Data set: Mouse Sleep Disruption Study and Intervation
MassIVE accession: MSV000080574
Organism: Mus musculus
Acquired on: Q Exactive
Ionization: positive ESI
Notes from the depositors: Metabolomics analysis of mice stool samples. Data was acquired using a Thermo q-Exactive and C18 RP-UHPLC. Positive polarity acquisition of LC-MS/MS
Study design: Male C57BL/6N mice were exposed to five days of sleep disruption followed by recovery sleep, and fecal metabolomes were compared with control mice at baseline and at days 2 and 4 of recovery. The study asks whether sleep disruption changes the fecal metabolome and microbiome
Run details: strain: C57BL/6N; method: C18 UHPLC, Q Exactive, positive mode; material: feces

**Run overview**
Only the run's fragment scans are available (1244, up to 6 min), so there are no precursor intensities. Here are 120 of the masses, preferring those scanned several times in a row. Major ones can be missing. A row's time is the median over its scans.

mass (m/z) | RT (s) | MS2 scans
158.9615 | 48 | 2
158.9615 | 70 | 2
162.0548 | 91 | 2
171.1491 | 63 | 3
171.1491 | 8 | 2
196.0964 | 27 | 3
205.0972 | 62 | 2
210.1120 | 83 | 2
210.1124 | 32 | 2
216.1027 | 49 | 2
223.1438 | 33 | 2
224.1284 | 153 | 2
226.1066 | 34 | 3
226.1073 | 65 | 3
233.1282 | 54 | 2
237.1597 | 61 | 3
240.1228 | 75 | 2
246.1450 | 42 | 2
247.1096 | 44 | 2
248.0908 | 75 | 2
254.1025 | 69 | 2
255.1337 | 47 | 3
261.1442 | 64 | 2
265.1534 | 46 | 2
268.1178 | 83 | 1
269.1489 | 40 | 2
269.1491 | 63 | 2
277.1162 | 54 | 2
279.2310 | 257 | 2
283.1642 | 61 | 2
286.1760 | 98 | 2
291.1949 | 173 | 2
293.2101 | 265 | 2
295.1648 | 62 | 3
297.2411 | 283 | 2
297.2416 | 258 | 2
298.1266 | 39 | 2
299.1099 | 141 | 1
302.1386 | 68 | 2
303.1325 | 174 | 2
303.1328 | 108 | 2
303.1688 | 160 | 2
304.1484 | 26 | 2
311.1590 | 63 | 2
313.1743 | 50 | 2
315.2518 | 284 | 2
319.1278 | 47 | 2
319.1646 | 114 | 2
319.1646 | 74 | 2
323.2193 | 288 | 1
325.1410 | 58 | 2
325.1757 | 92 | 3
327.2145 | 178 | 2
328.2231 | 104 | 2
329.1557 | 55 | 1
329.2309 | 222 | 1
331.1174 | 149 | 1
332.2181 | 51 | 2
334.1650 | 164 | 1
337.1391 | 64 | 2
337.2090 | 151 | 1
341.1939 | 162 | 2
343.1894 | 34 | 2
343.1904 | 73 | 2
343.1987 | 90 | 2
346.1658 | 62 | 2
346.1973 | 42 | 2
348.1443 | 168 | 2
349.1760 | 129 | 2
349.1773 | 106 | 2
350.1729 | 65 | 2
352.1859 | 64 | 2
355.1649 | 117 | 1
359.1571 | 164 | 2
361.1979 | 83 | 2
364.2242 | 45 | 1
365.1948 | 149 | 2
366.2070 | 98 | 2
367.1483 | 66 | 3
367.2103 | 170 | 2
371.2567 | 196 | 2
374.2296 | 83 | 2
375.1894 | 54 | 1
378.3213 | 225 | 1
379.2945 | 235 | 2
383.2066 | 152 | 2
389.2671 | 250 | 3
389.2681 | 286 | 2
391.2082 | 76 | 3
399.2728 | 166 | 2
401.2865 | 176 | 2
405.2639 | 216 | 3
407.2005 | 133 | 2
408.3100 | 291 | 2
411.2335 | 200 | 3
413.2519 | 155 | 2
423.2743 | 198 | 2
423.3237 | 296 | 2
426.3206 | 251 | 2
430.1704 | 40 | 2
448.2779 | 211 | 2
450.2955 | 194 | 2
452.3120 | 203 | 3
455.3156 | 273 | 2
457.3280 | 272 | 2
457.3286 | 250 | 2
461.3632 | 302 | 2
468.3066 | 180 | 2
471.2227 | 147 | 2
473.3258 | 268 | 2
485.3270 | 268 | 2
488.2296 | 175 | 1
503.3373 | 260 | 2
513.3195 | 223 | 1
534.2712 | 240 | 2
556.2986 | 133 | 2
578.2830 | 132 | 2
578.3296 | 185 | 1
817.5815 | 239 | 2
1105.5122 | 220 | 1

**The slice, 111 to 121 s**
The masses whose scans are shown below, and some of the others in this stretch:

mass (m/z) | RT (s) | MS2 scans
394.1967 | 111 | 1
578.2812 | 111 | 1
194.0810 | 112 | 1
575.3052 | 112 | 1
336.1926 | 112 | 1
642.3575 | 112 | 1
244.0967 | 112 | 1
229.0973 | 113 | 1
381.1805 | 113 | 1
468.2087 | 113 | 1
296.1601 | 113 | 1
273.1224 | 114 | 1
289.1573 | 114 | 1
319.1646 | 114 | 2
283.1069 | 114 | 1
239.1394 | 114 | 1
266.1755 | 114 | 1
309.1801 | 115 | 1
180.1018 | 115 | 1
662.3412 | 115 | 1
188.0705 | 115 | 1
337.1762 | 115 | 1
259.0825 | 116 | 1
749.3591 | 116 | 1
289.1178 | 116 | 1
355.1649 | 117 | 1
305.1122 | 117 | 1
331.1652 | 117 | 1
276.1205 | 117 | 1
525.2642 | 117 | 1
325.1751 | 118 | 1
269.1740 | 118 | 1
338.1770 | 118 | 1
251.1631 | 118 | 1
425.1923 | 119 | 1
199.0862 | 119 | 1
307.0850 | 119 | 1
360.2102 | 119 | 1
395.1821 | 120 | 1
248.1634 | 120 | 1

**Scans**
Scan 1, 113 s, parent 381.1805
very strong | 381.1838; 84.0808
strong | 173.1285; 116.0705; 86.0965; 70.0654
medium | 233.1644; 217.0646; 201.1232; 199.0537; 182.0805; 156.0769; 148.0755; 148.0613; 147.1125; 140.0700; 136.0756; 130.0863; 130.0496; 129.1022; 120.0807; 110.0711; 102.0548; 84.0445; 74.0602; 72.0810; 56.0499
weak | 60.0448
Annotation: Ranked ion formulas (unconfirmed): C22H25N2O4+ 0.51. If right, neutral C22H24N2O4, [M+H]+. Low-mass fragments fit 120.0807 C8H10N+, 116.0705 C5H10NO2+, 86.0965 C5H12N+, 84.0808 C5H10N+, 70.0654 C4H8N+. Possible markers: 120.0807 (phenylalanine immonium), 86.0965 (leucine or isoleucine immonium), 84.0808 (lysine or pipecolate immonium).

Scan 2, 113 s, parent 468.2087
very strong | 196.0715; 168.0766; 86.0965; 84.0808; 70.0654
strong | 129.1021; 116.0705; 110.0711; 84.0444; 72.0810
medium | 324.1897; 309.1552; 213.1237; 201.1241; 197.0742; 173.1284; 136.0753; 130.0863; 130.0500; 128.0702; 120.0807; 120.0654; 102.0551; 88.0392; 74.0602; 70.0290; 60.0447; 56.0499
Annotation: C20H30N5O8+; most likely C20H29N5O8 as [M+H]+. No structure assigned.

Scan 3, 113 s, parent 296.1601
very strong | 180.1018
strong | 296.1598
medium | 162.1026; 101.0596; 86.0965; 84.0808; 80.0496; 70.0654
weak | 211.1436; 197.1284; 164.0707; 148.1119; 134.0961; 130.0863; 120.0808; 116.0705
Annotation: The ion is C14H22N3O4+. A better scan would help confirm this.
Ranked candidates for C14H18N2O4 [M+NH4]+: tyrosyl-proline, NC(Cc1ccc(O)cc1)C(=O)N1CCCC1C(=O)O 0.12; prolyltyrosine, O=C(O)C(Cc1ccc(O)cc1)NC(=O)C1CCCN1 0.04; none of these 0.84

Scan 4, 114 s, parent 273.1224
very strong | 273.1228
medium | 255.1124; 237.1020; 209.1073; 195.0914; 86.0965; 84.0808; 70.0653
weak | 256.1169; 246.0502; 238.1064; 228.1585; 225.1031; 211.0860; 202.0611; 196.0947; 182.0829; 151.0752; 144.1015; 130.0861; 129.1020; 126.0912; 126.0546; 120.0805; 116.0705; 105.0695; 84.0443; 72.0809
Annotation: C15H17N2O3+; most likely C15H16N2O3 as [M+H]+. No structure assigned.

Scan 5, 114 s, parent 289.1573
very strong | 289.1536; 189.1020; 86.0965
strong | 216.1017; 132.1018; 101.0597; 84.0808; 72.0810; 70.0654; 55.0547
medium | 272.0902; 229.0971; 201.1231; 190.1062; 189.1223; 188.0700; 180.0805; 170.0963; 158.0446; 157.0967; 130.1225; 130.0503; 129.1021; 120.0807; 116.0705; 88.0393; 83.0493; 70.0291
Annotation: Ranked ion formulas (unconfirmed): C13H25N2O3S+ 0.21. Low-mass fragments fit 86.0965 C5H12N+, 84.0808 C5H10N+, 72.0810 C4H10N+, 70.0654 C4H8N+, 55.0547 C4H7+. Possible markers: 86.0965 (leucine or isoleucine immonium), 84.0808 (lysine or pipecolate immonium), 70.0654 (proline immonium).

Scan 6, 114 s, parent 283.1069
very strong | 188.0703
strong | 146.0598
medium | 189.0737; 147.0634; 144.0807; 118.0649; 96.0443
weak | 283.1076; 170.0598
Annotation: The ion is C16H15N2O3+. A better scan would help confirm this.
Ranked candidates for C16H15N2O3 [M]+: O=C(O)C(Cc1c[nH]c2ccccc12)[n+]1cccc(O)c1 (in silico) 0.18; none of these 0.82

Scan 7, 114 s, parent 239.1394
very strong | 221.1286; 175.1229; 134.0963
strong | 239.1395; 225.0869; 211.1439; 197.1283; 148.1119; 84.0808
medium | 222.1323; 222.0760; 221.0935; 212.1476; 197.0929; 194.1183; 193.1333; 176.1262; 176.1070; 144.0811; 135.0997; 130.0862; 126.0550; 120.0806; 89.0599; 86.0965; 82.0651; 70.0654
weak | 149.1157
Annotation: C12H19N2O3+; most likely C12H18N2O3 as [M+H]+. No structure assigned. Class: Carboxylic acids and derivatives.

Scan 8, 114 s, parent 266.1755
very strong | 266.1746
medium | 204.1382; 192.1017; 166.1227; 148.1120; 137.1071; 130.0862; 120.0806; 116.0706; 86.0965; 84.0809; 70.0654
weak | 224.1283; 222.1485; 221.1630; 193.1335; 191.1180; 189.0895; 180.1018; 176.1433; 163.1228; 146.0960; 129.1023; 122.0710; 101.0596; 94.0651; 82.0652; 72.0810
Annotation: [M+H]+ of C15H23NO3; best candidate, uncertain: oxprenolol, C=CCOc1ccccc1OCC(O)CNC(C)C.
Ranked candidates for C15H23NO3 [M+H]+: oxprenolol, C=CCOc1ccccc1OCC(O)CNC(C)C 0.67; none of these 0.33

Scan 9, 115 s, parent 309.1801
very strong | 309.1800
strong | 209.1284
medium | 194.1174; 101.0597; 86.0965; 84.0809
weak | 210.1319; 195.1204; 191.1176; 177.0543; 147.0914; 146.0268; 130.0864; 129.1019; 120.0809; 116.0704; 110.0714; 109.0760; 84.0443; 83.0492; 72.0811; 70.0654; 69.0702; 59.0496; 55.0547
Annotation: Tentative composition C16H25N2O4+. A better scan would help confirm this.

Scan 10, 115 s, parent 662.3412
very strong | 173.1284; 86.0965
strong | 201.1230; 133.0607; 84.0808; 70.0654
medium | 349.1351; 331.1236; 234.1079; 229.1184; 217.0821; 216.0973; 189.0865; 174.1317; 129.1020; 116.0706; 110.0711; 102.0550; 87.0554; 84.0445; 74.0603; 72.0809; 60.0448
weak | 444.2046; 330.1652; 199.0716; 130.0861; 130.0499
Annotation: Low-mass fragments fit 116.0706 C5H10NO2+, 86.0965 C5H12N+, 84.0808 C5H10N+, 84.0445 C4H6NO+, 70.0654 C4H8N+. Possible markers: 86.0965 (leucine or isoleucine immonium), 84.0808 (lysine or pipecolate immonium), 70.0654 (proline immonium).

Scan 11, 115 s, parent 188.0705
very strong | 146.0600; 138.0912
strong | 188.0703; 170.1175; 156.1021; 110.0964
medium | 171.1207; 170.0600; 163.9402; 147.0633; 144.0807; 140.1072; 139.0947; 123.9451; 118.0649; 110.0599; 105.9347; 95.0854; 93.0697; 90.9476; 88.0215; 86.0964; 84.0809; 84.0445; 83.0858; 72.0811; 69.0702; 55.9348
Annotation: Tentative composition C11H10NO2+. Much of the strong signal is not assigned to this ion.

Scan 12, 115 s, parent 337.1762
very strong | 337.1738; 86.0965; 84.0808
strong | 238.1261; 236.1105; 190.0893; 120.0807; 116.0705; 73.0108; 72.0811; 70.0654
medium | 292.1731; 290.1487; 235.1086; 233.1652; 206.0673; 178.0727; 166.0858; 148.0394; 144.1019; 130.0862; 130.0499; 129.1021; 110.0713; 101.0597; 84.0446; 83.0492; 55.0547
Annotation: Tentative composition C17H25N2O5+.

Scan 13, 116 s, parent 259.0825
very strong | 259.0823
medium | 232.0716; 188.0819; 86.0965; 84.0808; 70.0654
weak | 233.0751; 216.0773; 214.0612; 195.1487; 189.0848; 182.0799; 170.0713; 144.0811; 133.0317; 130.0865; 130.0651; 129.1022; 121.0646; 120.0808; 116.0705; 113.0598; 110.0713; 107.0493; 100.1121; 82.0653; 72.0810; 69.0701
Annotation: Tentative composition C12H11N4O3+. A better scan would help confirm this.

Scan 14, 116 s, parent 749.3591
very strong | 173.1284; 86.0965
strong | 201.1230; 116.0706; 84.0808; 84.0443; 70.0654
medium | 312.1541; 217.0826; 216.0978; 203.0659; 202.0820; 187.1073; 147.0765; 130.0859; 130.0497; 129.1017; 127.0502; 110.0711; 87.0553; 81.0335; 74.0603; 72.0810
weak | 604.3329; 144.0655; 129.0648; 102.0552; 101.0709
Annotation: Low-mass fragments fit 116.0706 C5H10NO2+, 86.0965 C5H12N+, 84.0808 C5H10N+, 84.0443 C4H6NO+, 70.0654 C4H8N+. Possible markers: 86.0965 (leucine or isoleucine immonium), 84.0808 (lysine or pipecolate immonium), 84.0443 (glutamate or glutamine fragment).

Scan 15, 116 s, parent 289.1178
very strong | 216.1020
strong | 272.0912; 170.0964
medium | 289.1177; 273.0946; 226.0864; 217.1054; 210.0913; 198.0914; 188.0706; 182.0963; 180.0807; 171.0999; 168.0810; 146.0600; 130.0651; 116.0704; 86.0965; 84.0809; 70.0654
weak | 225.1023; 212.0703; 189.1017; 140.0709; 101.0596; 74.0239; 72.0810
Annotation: [M+H]+ of C15H16N2O4; best candidate, uncertain: O=C(O)CCC1NC(C(=O)O)Cc2c1[nH]c1ccccc21.
Ranked candidates for C15H16N2O4 [M+H]+: O=C(O)CCC1NC(C(=O)O)Cc2c1[nH]c1ccccc21 0.56; O=C(O)CCC1(C(=O)O)NCCc2c1[nH]c1ccccc21 0.04; none of these 0.40

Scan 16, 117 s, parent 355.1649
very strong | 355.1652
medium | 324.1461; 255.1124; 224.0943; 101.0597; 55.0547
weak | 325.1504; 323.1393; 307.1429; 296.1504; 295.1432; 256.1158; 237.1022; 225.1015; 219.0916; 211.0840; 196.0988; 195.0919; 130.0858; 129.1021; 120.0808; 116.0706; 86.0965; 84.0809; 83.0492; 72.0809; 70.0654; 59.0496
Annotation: Ranked ion formulas (unconfirmed): C20H23N2O4+ 0.62. If right, neutral C20H22N2O4, [M+H]+. If C20H23N2O4+: fragments: 255.1124 C15H15N2O2+, 101.0597 C5H9O2+, 55.0547 C4H7+.

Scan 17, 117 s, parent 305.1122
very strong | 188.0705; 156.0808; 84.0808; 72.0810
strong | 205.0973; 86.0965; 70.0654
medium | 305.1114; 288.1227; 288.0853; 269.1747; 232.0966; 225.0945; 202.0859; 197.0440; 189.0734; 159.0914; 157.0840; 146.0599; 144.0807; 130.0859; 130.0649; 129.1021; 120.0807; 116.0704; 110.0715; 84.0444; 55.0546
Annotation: [M+H]+ of C15H16N2O5; a weak lead is 2-(3-carboxypropanoylamino)-3-indol-3-ylpropanoic acid, O=C(O)CCC(=O)NC(Cc1c[nH]c2ccccc12)C(=O)O or something close to it.
Ranked candidates for C15H16N2O5 [M+H]+: 2-(3-carboxypropanoylamino)-3-indol-3-ylpropanoic acid, O=C(O)CCC(=O)NC(Cc1c[nH]c2ccccc12)C(=O)O 0.15; none of these 0.85

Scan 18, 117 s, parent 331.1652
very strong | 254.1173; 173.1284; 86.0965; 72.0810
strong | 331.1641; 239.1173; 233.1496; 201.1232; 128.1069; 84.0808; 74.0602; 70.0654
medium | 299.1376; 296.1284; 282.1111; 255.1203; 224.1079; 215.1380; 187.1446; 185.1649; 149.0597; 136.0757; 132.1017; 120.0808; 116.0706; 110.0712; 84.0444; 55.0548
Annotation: Ranked ion formulas (unconfirmed): C18H23N2O4+ 0.60. If right, neutral C18H22N2O4, [M+H]+. Mass differences fit H2O + NH3 to 296.1284. Low-mass fragments fit 86.0965 C5H12N+, 84.0808 C5H10N+, 74.0602 C3H8NO+, 72.0810 C4H10N+, 70.0654 C4H8N+. Possible markers: 86.0965 (leucine or isoleucine immonium), 84.0808 (lysine or pipecolate immonium), 70.0654 (proline immonium).

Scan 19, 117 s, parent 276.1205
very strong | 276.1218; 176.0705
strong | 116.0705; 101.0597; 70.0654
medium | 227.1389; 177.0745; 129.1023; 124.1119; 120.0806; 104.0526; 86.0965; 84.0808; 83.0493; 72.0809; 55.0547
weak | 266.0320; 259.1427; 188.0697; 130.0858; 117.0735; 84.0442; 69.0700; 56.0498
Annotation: Tentative composition C15H18NO4+.

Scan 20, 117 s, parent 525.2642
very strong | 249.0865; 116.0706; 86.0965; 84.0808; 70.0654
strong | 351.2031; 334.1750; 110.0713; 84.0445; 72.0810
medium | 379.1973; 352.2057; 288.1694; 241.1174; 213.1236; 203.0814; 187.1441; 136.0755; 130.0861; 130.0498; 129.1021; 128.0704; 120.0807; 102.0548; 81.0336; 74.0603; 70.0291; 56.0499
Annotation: Low-mass fragments fit 116.0706 C5H10NO2+, 86.0965 C5H12N+, 84.0808 C5H10N+, 72.0810 C4H10N+, 70.0654 C4H8N+. Possible markers: 86.0965 (leucine or isoleucine immonium), 84.0808 (lysine or pipecolate immonium), 70.0654 (proline immonium).

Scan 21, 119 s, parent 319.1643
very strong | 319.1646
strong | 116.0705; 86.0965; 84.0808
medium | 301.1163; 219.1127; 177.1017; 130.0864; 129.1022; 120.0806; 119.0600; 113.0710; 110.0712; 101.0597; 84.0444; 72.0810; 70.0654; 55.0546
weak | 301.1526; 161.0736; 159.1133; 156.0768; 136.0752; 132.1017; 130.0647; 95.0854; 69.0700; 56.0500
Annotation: Ranked ion formulas (unconfirmed): C17H23N2O4+ 0.88. If right, neutral C17H22N2O4, [M+H]+. If C17H23N2O4+: peaks explained: 116.0705 C5H10NO2+, 84.0808 C5H10N+.

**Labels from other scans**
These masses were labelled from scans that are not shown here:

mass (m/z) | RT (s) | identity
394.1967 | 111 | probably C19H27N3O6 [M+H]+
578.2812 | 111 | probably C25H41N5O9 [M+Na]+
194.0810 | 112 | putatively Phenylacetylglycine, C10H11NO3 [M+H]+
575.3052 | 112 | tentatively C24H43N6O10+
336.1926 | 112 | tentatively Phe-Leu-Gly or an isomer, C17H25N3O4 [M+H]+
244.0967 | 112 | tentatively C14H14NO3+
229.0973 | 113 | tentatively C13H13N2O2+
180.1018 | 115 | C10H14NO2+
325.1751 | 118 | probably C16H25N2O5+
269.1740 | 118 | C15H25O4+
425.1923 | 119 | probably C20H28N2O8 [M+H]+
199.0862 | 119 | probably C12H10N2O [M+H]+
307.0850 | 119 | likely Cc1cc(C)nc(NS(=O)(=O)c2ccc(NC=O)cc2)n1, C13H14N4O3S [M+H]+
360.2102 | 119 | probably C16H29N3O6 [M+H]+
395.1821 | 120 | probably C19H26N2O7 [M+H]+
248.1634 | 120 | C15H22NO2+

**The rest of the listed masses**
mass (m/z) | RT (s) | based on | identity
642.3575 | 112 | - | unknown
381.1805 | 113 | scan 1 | unknown
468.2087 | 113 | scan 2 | probably C20H29N5O8 [M+H]+
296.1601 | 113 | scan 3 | probably C14H22N3O4+
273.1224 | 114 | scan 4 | probably C15H16N2O3 [M+H]+
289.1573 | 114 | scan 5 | unknown
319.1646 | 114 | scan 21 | unknown
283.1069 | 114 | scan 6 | probably C16H15N2O3+
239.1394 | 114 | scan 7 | probably C12H18N2O3 [M+H]+
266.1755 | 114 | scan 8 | tentatively oxprenolol, C15H23NO3 [M+H]+
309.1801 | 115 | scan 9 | tentatively C16H25N2O4+
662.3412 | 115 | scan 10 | unknown
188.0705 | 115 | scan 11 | tentatively C11H10NO2+ (the spectrum may be mixed)
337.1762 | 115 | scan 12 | tentatively C17H25N2O5+
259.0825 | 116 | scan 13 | tentatively C12H11N4O3+
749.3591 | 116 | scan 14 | unknown
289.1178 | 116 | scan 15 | tentatively O=C(O)CCC1NC(C(=O)O)Cc2c1[nH]c1ccccc21, C15H16N2O4 [M+H]+
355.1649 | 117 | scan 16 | unknown
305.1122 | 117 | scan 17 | tentatively 2-(3-carboxypropanoylamino)-3-indol-3-ylpropanoic acid or an isomer, C15H16N2O5 [M+H]+
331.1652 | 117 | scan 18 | unknown
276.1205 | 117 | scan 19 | tentatively C15H18NO4+
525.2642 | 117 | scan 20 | unknown
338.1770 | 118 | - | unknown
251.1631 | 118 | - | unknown